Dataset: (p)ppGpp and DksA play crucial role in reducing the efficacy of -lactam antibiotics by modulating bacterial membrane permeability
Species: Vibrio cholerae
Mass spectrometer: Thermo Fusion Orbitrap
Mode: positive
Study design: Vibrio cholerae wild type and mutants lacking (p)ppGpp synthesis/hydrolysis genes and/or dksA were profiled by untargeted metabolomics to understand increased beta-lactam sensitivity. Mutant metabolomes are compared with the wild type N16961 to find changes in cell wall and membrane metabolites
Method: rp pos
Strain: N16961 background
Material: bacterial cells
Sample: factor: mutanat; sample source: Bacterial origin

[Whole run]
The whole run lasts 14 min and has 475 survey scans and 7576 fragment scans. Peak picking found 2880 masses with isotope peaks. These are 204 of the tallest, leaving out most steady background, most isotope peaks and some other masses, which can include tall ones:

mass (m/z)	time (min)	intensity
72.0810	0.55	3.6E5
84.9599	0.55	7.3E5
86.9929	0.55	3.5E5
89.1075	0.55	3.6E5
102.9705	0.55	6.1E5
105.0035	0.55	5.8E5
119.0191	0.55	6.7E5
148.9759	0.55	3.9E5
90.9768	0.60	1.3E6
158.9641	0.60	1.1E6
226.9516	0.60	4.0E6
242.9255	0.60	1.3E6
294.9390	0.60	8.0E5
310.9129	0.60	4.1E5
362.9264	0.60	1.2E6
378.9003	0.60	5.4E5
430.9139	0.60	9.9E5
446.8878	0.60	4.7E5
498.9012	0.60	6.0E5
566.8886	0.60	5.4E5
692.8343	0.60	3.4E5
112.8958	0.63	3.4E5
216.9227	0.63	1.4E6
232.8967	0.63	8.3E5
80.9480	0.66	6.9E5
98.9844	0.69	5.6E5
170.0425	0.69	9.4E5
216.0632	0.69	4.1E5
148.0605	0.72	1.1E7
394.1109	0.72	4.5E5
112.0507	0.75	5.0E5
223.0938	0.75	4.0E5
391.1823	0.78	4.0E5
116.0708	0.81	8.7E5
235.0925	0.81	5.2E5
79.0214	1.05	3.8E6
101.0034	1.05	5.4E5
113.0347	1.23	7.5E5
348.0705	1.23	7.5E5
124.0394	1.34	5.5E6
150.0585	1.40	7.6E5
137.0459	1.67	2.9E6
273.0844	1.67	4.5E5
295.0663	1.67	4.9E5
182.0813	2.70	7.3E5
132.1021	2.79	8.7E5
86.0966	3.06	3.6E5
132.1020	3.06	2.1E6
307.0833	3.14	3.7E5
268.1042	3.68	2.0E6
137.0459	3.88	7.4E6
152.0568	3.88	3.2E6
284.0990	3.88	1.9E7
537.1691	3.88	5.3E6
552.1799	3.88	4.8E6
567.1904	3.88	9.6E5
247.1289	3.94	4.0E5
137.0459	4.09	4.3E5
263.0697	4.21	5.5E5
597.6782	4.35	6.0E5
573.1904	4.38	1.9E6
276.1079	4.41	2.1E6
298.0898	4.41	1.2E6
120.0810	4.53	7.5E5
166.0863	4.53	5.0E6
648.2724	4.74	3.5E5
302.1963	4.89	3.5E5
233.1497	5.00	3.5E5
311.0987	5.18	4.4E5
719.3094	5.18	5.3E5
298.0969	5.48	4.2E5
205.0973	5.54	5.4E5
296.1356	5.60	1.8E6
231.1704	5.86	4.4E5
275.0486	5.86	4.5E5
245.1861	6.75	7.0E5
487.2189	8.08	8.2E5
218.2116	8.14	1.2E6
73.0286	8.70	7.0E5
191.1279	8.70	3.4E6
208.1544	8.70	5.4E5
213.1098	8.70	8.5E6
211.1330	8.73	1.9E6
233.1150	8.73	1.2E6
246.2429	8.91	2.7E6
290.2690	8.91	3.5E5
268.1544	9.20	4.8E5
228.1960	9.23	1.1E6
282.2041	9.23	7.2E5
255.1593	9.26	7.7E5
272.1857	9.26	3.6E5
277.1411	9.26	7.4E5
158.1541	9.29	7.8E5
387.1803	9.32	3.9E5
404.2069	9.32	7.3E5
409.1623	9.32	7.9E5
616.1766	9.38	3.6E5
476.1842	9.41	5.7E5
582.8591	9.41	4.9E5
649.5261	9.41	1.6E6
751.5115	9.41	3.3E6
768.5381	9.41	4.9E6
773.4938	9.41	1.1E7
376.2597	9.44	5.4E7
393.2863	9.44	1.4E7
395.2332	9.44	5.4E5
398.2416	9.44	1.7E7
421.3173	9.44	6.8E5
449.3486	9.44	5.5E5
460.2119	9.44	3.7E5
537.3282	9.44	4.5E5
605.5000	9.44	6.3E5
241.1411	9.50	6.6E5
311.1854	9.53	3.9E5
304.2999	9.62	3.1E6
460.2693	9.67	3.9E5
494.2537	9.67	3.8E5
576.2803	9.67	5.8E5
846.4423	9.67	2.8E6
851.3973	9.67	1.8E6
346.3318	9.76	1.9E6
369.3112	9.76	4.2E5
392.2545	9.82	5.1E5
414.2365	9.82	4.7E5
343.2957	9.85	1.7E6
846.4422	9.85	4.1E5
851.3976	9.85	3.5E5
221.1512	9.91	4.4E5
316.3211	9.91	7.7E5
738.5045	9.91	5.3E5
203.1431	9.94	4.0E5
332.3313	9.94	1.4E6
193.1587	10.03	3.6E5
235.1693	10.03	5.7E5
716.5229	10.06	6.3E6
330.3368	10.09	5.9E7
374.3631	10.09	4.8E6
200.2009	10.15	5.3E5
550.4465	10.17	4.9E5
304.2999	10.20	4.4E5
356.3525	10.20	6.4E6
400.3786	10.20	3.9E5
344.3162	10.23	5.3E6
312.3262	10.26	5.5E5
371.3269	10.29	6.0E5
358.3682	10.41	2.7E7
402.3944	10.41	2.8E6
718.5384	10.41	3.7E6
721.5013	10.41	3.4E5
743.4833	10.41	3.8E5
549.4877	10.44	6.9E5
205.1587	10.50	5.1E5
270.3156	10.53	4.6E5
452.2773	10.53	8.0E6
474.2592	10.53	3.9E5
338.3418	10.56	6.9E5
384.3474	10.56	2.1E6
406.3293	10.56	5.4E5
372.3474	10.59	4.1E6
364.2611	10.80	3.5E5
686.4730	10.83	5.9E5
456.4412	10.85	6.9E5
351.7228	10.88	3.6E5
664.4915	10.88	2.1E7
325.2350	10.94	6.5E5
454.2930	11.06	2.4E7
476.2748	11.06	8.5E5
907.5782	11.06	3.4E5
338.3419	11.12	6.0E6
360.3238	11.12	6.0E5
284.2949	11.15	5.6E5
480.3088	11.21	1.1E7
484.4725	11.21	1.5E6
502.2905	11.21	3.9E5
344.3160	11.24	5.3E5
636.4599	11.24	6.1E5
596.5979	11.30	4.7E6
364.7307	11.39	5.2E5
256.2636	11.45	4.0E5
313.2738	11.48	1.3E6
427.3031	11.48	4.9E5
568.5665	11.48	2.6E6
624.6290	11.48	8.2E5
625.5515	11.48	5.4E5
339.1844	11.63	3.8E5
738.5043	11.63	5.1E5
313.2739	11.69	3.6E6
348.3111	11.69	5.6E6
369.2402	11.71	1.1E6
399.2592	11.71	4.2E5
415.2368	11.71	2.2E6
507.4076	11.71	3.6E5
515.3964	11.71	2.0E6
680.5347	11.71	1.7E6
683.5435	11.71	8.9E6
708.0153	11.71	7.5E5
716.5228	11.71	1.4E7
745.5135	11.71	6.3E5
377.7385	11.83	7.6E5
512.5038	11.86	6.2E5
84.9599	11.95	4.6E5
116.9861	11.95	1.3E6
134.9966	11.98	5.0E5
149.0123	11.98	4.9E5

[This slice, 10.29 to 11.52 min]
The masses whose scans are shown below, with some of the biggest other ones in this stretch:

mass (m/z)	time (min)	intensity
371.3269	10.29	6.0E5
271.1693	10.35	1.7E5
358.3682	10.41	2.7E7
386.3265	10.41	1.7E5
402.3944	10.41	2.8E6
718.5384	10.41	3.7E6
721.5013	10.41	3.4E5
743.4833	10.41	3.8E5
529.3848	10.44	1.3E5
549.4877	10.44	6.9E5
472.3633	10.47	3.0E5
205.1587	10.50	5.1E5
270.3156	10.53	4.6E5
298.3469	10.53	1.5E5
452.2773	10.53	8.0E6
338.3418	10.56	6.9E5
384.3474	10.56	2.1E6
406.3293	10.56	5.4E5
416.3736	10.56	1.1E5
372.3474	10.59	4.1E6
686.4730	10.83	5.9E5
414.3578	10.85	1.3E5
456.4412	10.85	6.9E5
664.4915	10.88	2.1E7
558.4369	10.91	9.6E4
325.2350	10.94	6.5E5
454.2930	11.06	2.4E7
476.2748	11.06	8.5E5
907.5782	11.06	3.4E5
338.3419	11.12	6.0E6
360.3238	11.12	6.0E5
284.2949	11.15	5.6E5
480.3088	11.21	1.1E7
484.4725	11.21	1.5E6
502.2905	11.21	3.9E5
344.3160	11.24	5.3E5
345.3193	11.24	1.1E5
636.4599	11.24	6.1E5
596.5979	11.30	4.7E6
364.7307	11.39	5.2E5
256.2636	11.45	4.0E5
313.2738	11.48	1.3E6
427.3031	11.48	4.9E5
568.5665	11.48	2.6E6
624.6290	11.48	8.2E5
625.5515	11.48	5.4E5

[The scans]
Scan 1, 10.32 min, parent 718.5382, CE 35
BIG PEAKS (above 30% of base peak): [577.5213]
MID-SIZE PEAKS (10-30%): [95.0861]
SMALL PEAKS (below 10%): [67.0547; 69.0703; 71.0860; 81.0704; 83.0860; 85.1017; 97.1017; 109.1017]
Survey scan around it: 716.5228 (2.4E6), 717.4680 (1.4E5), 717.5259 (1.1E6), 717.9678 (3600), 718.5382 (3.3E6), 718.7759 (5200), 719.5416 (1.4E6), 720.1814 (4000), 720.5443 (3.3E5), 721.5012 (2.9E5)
Lipid: PE 34:1 (C39H76NO8P, [M+H]+).
Fragment ions:
- 577.5213 C37H69O4+ loss of C2H8NO4P
- 109.1017 C8H13+
- 97.1017 C7H13+
- 95.0861 C7H11+
- 85.1017 C6H13+
- 83.0860 C6H11+
- 81.0704 C6H9+
- 71.0860 C5H11+
- 69.0703 C5H9+
- 67.0547 C5H7+

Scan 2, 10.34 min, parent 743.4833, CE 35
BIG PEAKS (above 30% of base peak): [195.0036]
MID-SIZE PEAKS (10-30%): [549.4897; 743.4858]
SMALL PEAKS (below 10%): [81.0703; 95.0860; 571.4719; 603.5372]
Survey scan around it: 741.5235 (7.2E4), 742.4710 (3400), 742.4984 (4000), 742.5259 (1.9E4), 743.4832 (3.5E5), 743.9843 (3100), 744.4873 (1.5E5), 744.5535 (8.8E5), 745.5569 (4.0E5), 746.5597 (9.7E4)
C38H73NaO10P+; most likely C38H73O10P as [M+Na]+. No structure assigned.
Fragment ions:
- 743.4858 C38H73NaO10P+ (precursor)
- 603.5372 C37H72NaO4+ loss of CHO6P
- 571.4719 C35H64NaO4+ loss of C3H9O6P
- 195.0036 C3H9NaO6P+
- 95.0860 C7H11+
- 81.0703 C6H9+

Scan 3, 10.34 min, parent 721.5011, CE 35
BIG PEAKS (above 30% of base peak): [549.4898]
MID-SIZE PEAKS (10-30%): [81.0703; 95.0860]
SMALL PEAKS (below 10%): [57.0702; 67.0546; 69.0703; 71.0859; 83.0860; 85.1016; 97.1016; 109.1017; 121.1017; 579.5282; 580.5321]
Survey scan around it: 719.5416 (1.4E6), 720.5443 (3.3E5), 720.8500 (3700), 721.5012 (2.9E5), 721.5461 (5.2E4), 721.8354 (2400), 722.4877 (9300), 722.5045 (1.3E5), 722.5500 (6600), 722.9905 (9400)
Comes out with scan 2, and the two masses fit one molecule, C38H73O10P, as [M+Na]+ there and [M+H]+ here. The ion is then C38H74O10P+.
Fragment ions:
- 549.4898 C35H65O4+ loss of C3H9O6P
- 121.1017 C9H13+
- 109.1017 C8H13+
- 97.1016 C7H13+
- 95.0860 C7H11+
- 85.1016 C6H13+
- 83.0860 C6H11+
- 81.0703 C6H9+
- 71.0859 C5H11+
- 69.0703 C5H9+
- 67.0546 C5H7+
- 57.0702 C4H9+

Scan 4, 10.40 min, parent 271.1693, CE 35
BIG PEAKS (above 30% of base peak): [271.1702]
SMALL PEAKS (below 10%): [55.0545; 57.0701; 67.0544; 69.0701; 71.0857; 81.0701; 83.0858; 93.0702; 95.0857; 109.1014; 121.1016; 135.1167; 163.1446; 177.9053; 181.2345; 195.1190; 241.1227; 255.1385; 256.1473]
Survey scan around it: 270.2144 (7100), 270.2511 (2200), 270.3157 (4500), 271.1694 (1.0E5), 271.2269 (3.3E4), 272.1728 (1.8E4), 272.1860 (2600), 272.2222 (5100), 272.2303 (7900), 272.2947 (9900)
Composition C18H23O2+; not identified further.
Fragment ions:
- 271.1702 C18H23O2+ (precursor)
- 256.1473 C17H20O2+•
- 255.1385 C17H19O2+ loss of CH4
- 241.1227 C16H17O2+ loss of C2H6
- 135.1167 C10H15+ loss of C8H8O2
- 121.1016 C9H13+ loss of C9H10O2
- 109.1014 C8H13+ loss of C10H10O2
- 95.0857 C7H11+ loss of C11H12O2
- 93.0702 C7H9+ loss of C11H14O2
- 83.0858 C6H11+ loss of C12H12O2
- 81.0701 C6H9+ loss of C12H14O2
- 71.0857 C5H11+
- 69.0701 C5H9+
- 67.0544 C5H7+
- 57.0701 C4H9+
- 55.0545 C4H7+

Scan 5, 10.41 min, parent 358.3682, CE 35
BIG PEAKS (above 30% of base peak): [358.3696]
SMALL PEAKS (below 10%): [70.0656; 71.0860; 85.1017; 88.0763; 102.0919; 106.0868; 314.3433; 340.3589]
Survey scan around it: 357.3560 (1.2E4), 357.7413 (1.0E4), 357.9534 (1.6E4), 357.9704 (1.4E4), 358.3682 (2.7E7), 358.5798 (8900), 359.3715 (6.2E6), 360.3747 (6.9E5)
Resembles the [M+H]+ spectrum of Lauryldiethanolamine (CCCCCCCCCCCCN(CCO)CCO, m/z 274.2741); the precursor differs by +C6H12. Likely C22H47NO2, observed as [M+H]+. Probably C6H12 more (longer chain); the site is not known. The formula is firmer than the structure.
Fragment ions:
- 358.3696 C22H48NO2+ (precursor)
- 340.3589 C22H46NO+ loss of H2O
- 314.3433 C20H44NO+ loss of C2H4O
- 106.0868 C4H12NO2+
- 102.0919 C5H12NO+
- 88.0763 C4H10NO+
- 85.1017 C6H13+
- 71.0860 C5H11+
- 70.0656 C4H8N+

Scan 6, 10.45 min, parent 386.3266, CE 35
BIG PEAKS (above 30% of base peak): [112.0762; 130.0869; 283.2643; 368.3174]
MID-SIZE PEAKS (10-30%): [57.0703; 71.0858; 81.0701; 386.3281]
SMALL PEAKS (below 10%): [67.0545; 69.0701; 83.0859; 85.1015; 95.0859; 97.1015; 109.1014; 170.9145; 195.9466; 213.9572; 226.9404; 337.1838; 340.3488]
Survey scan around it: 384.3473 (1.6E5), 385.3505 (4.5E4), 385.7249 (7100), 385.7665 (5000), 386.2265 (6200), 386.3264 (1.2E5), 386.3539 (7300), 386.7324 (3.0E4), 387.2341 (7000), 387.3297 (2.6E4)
Composition C22H44NO4+; not identified further.
Fragment ions:
- 386.3281 C22H44NO4+ (precursor)
- 368.3174 C22H42NO3+ loss of H2O
- 283.2643 C18H35O2+ loss of C4H9NO2
- 130.0869 C6H12NO2+
- 112.0762 C6H10NO+
- 109.1014 C8H13+
- 97.1015 C7H13+
- 95.0859 C7H11+
- 85.1015 C6H13+
- 83.0859 C6H11+
- 81.0701 C6H9+
- 71.0858 C5H11+
- 69.0701 C5H9+
- 67.0545 C5H7+
- 57.0703 C4H9+

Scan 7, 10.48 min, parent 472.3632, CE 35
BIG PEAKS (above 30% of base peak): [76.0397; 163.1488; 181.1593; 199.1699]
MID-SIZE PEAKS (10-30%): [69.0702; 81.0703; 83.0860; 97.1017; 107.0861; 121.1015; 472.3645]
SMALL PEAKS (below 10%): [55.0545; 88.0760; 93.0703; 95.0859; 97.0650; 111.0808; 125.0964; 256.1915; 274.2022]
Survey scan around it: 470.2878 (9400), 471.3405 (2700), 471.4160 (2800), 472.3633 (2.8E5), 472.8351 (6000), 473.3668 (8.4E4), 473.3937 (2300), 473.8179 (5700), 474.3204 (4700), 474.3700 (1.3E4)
Best ion formula, uncertain: C26H50NO6+.
Fragment ions:
- 472.3645 C26H50NO6+ (precursor)
- 274.2022 C14H28NO4+ loss of C12H22O2
- 256.1915 C14H26NO3+
- 199.1699 C12H23O2+
- 181.1593 C12H21O+
- 163.1488 C12H19+
- 125.0964 C8H13O+
- 121.1015 C9H13+
- 111.0808 C7H11O+
- 107.0861 C8H11+
- 97.1017 C7H13+
- 97.0650 C6H9O+
- 95.0859 C7H11+
- 93.0703 C7H9+
- 88.0760 C4H10NO+
- 83.0860 C6H11+
- 81.0703 C6H9+
- 76.0397 C2H6NO2+
- 69.0702 C5H9+
- 55.0545 C4H7+

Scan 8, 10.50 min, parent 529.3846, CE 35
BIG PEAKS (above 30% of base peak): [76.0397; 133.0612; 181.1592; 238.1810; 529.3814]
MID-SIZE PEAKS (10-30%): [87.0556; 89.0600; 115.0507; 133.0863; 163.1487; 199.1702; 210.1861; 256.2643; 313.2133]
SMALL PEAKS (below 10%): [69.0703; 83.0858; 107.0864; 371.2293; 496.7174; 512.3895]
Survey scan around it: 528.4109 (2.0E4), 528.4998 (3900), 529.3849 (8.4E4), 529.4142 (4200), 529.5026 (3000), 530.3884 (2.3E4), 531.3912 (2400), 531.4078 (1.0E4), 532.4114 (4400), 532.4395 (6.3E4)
C28H53N2O7+; most likely C28H52N2O7 as [M+H]+. No structure assigned. Likely class: Carboxylic acids and derivatives.
Fragment ions:
- 529.3814 C28H53N2O7+ (precursor)
- 313.2133 C16H29N2O4+
- 256.2643 C16H34NO+
- 238.1810 C14H24NO2+
- 210.1861 C13H24NO+
- 199.1702 C12H23O2+
- 181.1592 C12H21O+
- 163.1487 C12H19+
- 133.0612 C4H9N2O3+
- 115.0507 C4H7N2O2+
- 107.0864 C8H11+
- 87.0556 C3H7N2O+
- 83.0858 C6H11+
- 76.0397 C2H6NO2+
- 69.0703 C5H9+

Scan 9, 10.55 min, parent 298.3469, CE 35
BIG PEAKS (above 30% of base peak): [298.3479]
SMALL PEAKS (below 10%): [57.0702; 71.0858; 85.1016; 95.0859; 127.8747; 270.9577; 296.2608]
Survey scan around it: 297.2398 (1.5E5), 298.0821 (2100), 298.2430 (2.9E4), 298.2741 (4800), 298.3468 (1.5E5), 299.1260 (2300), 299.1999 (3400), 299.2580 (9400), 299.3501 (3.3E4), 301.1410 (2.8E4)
Composition C20H44N+; not identified further.
Fragment ions:
- 298.3479 C20H44N+ (precursor)
- 85.1016 C6H13+
- 71.0858 C5H11+
- 57.0702 C4H9+

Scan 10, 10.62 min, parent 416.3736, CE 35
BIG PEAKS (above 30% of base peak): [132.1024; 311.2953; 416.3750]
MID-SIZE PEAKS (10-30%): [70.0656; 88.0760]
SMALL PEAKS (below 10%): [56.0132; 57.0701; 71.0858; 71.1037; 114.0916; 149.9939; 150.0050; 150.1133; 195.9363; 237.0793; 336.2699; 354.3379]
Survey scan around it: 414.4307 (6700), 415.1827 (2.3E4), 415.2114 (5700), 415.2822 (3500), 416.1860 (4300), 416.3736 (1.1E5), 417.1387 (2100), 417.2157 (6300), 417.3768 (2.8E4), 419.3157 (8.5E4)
Composition C24H50NO4+; not identified further.
Fragment ions:
- 416.3750 C24H50NO4+ (precursor)
- 354.3379 C22H44NO2+ loss of C2H6O2
- 311.2953 C20H39O2+ loss of C4H11NO2
- 150.1133 C6H16NO3+
- 132.1024 C6H14NO2+
- 114.0916 C6H12NO+
- 88.0760 C4H10NO+
- 71.0858 C5H11+
- 70.0656 C4H8N+
- 57.0701 C4H9+
- 56.0132 C2H2NO+

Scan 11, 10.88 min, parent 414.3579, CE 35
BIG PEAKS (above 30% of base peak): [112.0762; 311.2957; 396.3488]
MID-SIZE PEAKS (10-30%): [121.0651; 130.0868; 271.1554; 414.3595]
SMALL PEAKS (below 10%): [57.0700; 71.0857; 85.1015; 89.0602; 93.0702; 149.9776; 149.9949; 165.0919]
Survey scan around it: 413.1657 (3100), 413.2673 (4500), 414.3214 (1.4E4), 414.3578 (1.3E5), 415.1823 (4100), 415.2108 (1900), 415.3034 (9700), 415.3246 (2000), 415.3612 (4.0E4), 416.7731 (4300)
Composition C24H48NO4+; not identified further.
Fragment ions:
- 414.3595 C24H48NO4+ (precursor)
- 396.3488 C24H46NO3+ loss of H2O
- 311.2957 C20H39O2+ loss of C4H9NO2
- 165.0919 C10H13O2+
- 130.0868 C6H12NO2+
- 121.0651 C8H9O+
- 112.0762 C6H10NO+
- 93.0702 C7H9+
- 85.1015 C6H13+
- 71.0857 C5H11+
- 57.0700 C4H9+

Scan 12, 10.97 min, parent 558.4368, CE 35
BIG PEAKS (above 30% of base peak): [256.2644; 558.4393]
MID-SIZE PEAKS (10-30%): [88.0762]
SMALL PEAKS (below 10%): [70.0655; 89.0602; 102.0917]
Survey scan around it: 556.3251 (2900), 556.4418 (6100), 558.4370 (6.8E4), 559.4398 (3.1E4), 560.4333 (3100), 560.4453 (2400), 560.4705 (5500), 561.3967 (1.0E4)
Formula only (level 4): ion C31H60NO7+; adduct uncertain.
Fragment ions:
- 558.4393 C31H60NO7+ (precursor)
- 256.2644 C16H34NO+

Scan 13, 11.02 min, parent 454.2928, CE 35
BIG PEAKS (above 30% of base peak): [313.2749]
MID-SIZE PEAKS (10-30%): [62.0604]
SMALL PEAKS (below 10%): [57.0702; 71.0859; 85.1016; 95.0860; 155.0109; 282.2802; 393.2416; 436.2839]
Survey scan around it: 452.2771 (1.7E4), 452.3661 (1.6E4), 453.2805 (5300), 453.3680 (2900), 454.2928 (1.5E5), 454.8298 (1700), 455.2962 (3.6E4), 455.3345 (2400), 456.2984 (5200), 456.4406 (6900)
lysophosphatidylethanolamine; LPE 16:0; C21H44NO7P; [M+H]+. Branching and the place of the chain on the backbone are not determined.
Fragment ions:
- 436.2839 C21H43NO6P+ loss of H2O
- 393.2416 C19H38O6P+ loss of C2H7NO
- 313.2749 C19H37O3+ loss of C2H8NO4P
- 282.2802 C18H36NO+ loss of C3H9O6P
- 155.0109 C3H8O5P+
- 95.0860 C7H11+
- 85.1016 C6H13+
- 71.0859 C5H11+
- 62.0604 C2H8NO+
- 57.0702 C4H9+

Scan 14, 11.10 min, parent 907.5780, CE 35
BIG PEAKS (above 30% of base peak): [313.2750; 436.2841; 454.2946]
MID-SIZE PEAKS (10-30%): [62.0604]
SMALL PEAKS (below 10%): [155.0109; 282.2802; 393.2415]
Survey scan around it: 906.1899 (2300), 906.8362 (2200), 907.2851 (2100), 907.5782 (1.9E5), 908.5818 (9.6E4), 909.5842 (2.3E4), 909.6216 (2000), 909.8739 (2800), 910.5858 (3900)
Comes out with scan 13, and together they fit one molecule, C21H44NO7P, as [M+H]+ there and [2M+H]+ here. That would make the ion C42H89N2O14P2+.
Fragment ions:
- 454.2946 C21H45NO7P+
- 436.2841 C21H43NO6P+
- 313.2750 C19H37O3+
- 282.2802 C18H36NO+
- 155.0109 C3H8O5P+
- 62.0604 C2H8NO+

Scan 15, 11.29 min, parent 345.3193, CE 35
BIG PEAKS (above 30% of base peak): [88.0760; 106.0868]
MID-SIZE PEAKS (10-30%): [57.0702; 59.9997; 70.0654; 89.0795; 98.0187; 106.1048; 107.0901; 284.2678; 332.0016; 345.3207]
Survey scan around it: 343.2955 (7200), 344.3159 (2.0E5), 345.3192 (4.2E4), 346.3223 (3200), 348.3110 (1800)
Likely N,N-bis(2-hydroxyethyl)hexadecanamide, CCCCCCCCCCCCCCCC(=O)N(CCO)CCO or a close isomer (C20H41NO3, [M+H]+). The selected precursor is its M+1 isotope peak.

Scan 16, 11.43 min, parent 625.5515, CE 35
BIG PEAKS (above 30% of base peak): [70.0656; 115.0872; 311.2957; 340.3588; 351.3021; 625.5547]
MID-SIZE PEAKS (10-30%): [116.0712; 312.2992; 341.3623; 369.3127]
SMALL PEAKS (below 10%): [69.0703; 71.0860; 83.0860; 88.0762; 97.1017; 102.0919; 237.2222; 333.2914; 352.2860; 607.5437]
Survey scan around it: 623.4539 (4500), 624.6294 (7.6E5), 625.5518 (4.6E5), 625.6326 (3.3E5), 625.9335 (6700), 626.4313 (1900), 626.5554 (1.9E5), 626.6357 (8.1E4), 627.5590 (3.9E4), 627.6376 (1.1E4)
C37H73N2O5+; most likely C37H72N2O5 as [M+H]+. No structure assigned.
Fragment ions:
- 625.5547 C37H73N2O5+ (precursor)
- 607.5437 C37H71N2O4+ loss of H2O
- 369.3127 C21H41N2O3+
- 352.2860 C21H38NO3+
- 351.3021 C21H39N2O2+
- 340.3588 C22H46NO+
- 333.2914 C21H37N2O+
- 311.2957 C20H39O2+
- 237.2222 C16H29O+
- 116.0712 C5H10NO2+
- 115.0872 C5H11N2O+
- 102.0919 C5H12NO+
- 97.1017 C7H13+
- 88.0762 C4H10NO+
- 83.0860 C6H11+
- 71.0860 C5H11+
- 70.0656 C4H8N+
- 69.0703 C5H9+
Possible structures for C37H72N2O5 [M+H]+ (probability):
- CCCCCCCCCCCCCCCC(=O)OC(CCCCCCCCCCCCC)CC(=O)NC(CCCN)C(=O)O 0.48
- CCCCCCCCCCCCCCCC(=O)OC(CCCCCCCC)CCCCCCC(=O)NC(CCCN)C(=O)O 0.10
- other 0.42

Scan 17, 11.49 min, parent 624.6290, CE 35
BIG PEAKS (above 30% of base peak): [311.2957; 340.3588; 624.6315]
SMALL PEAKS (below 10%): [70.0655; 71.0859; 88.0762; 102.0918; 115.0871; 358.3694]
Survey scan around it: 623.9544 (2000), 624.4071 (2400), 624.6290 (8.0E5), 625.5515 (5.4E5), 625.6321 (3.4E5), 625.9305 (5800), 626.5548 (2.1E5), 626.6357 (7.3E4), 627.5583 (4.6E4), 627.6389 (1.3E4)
Composition C40H82NO3+; not identified further.
Fragment ions:
- 624.6315 C40H82NO3+ (precursor)
- 358.3694 C22H48NO2+
- 340.3588 C22H46NO+
- 311.2957 C20H39O2+
- 102.0918 C5H12NO+
- 88.0762 C4H10NO+
- 71.0859 C5H11+
- 70.0655 C4H8N+

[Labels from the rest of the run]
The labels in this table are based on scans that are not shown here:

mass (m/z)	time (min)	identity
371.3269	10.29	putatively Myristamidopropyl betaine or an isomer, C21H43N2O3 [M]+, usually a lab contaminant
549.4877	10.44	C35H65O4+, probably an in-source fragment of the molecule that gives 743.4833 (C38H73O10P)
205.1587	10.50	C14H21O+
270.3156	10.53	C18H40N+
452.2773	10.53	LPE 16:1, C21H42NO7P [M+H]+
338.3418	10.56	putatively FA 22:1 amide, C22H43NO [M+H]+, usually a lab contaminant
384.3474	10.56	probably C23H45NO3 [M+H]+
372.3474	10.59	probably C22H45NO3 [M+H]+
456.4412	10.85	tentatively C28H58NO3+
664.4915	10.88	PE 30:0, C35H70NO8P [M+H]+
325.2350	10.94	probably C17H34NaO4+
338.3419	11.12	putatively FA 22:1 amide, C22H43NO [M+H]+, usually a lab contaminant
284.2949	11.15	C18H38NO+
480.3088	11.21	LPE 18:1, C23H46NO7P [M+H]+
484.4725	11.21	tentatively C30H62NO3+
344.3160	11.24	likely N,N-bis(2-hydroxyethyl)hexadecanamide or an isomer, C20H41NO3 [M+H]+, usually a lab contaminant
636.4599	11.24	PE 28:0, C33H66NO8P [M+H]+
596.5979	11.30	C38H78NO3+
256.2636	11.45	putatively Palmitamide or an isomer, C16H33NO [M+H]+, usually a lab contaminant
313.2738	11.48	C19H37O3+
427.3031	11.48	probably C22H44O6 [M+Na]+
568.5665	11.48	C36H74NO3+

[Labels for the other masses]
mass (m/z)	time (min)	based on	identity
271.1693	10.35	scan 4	C18H23O2+
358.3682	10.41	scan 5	probably C22H47NO2 [M+H]+
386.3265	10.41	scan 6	C22H44NO4+
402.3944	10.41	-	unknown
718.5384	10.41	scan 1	PE 34:1, C39H76NO8P [M+H]+
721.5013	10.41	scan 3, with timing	probably [M+H]+ of the molecule that gives 743.4833 (C38H73O10P)
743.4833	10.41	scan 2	probably C38H73O10P [M+Na]+
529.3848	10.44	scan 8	probably C28H52N2O7 [M+H]+
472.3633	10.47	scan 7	tentatively C26H50NO6+
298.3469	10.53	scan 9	C20H44N+
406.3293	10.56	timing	probably [M+Na]+ of the molecule that gives 384.3474 (C23H45NO3)
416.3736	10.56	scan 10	C24H50NO4+
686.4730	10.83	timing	probably [M+Na]+ of the molecule that gives 664.4915 (PE 30:0)
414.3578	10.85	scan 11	C24H48NO4+
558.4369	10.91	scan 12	C31H60NO7+
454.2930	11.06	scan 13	LPE 16:0, C21H44NO7P [M+H]+
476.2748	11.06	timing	probably [M+Na]+ of the molecule that gives 454.2930 (LPE 16:0)
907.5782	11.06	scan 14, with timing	probably [2M+H]+ of the molecule that gives 454.2930 (LPE 16:0)
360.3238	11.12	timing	probably [M+Na]+ of the molecule that gives 338.3419 (putatively FA 22:1 amide), usually a lab contaminant
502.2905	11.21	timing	probably [M+Na]+ of the molecule that gives 480.3088 (LPE 18:1)
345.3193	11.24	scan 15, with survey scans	probably an isotope peak of 344.3160
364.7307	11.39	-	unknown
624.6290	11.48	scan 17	C40H82NO3+
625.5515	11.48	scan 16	probably C37H72N2O5 [M+H]+

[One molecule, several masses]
- At 10.41 min, 3 masses probably come from one molecule, C38H73O10P: 743.4833 [M+Na]+, 721.5013 [M+H]+ and 549.4877 fragment.
- At 10.56 min, 2 masses probably come from one molecule, C23H45NO3: 384.3474 [M+H]+ and 406.3293 [M+Na]+.
- At 10.88 min, 2 masses probably come from one molecule, PE 30:0 (C35H70NO8P): 664.4915 [M+H]+ and 686.4730 [M+Na]+.
- At 11.06 min, 3 masses probably come from one molecule, LPE 16:0 (C21H44NO7P): 454.2930 [M+H]+, 476.2748 [M+Na]+ and 907.5782 [2M+H]+.
- At 11.12 min, 2 masses probably come from one molecule, putatively FA 22:1 amide (C22H43NO), usually a lab contaminant: 338.3419 [M+H]+ and 360.3238 [M+Na]+.
- At 11.21 min, 2 masses probably come from one molecule, LPE 18:1 (C23H46NO7P): 480.3088 [M+H]+ and 502.2905 [M+Na]+.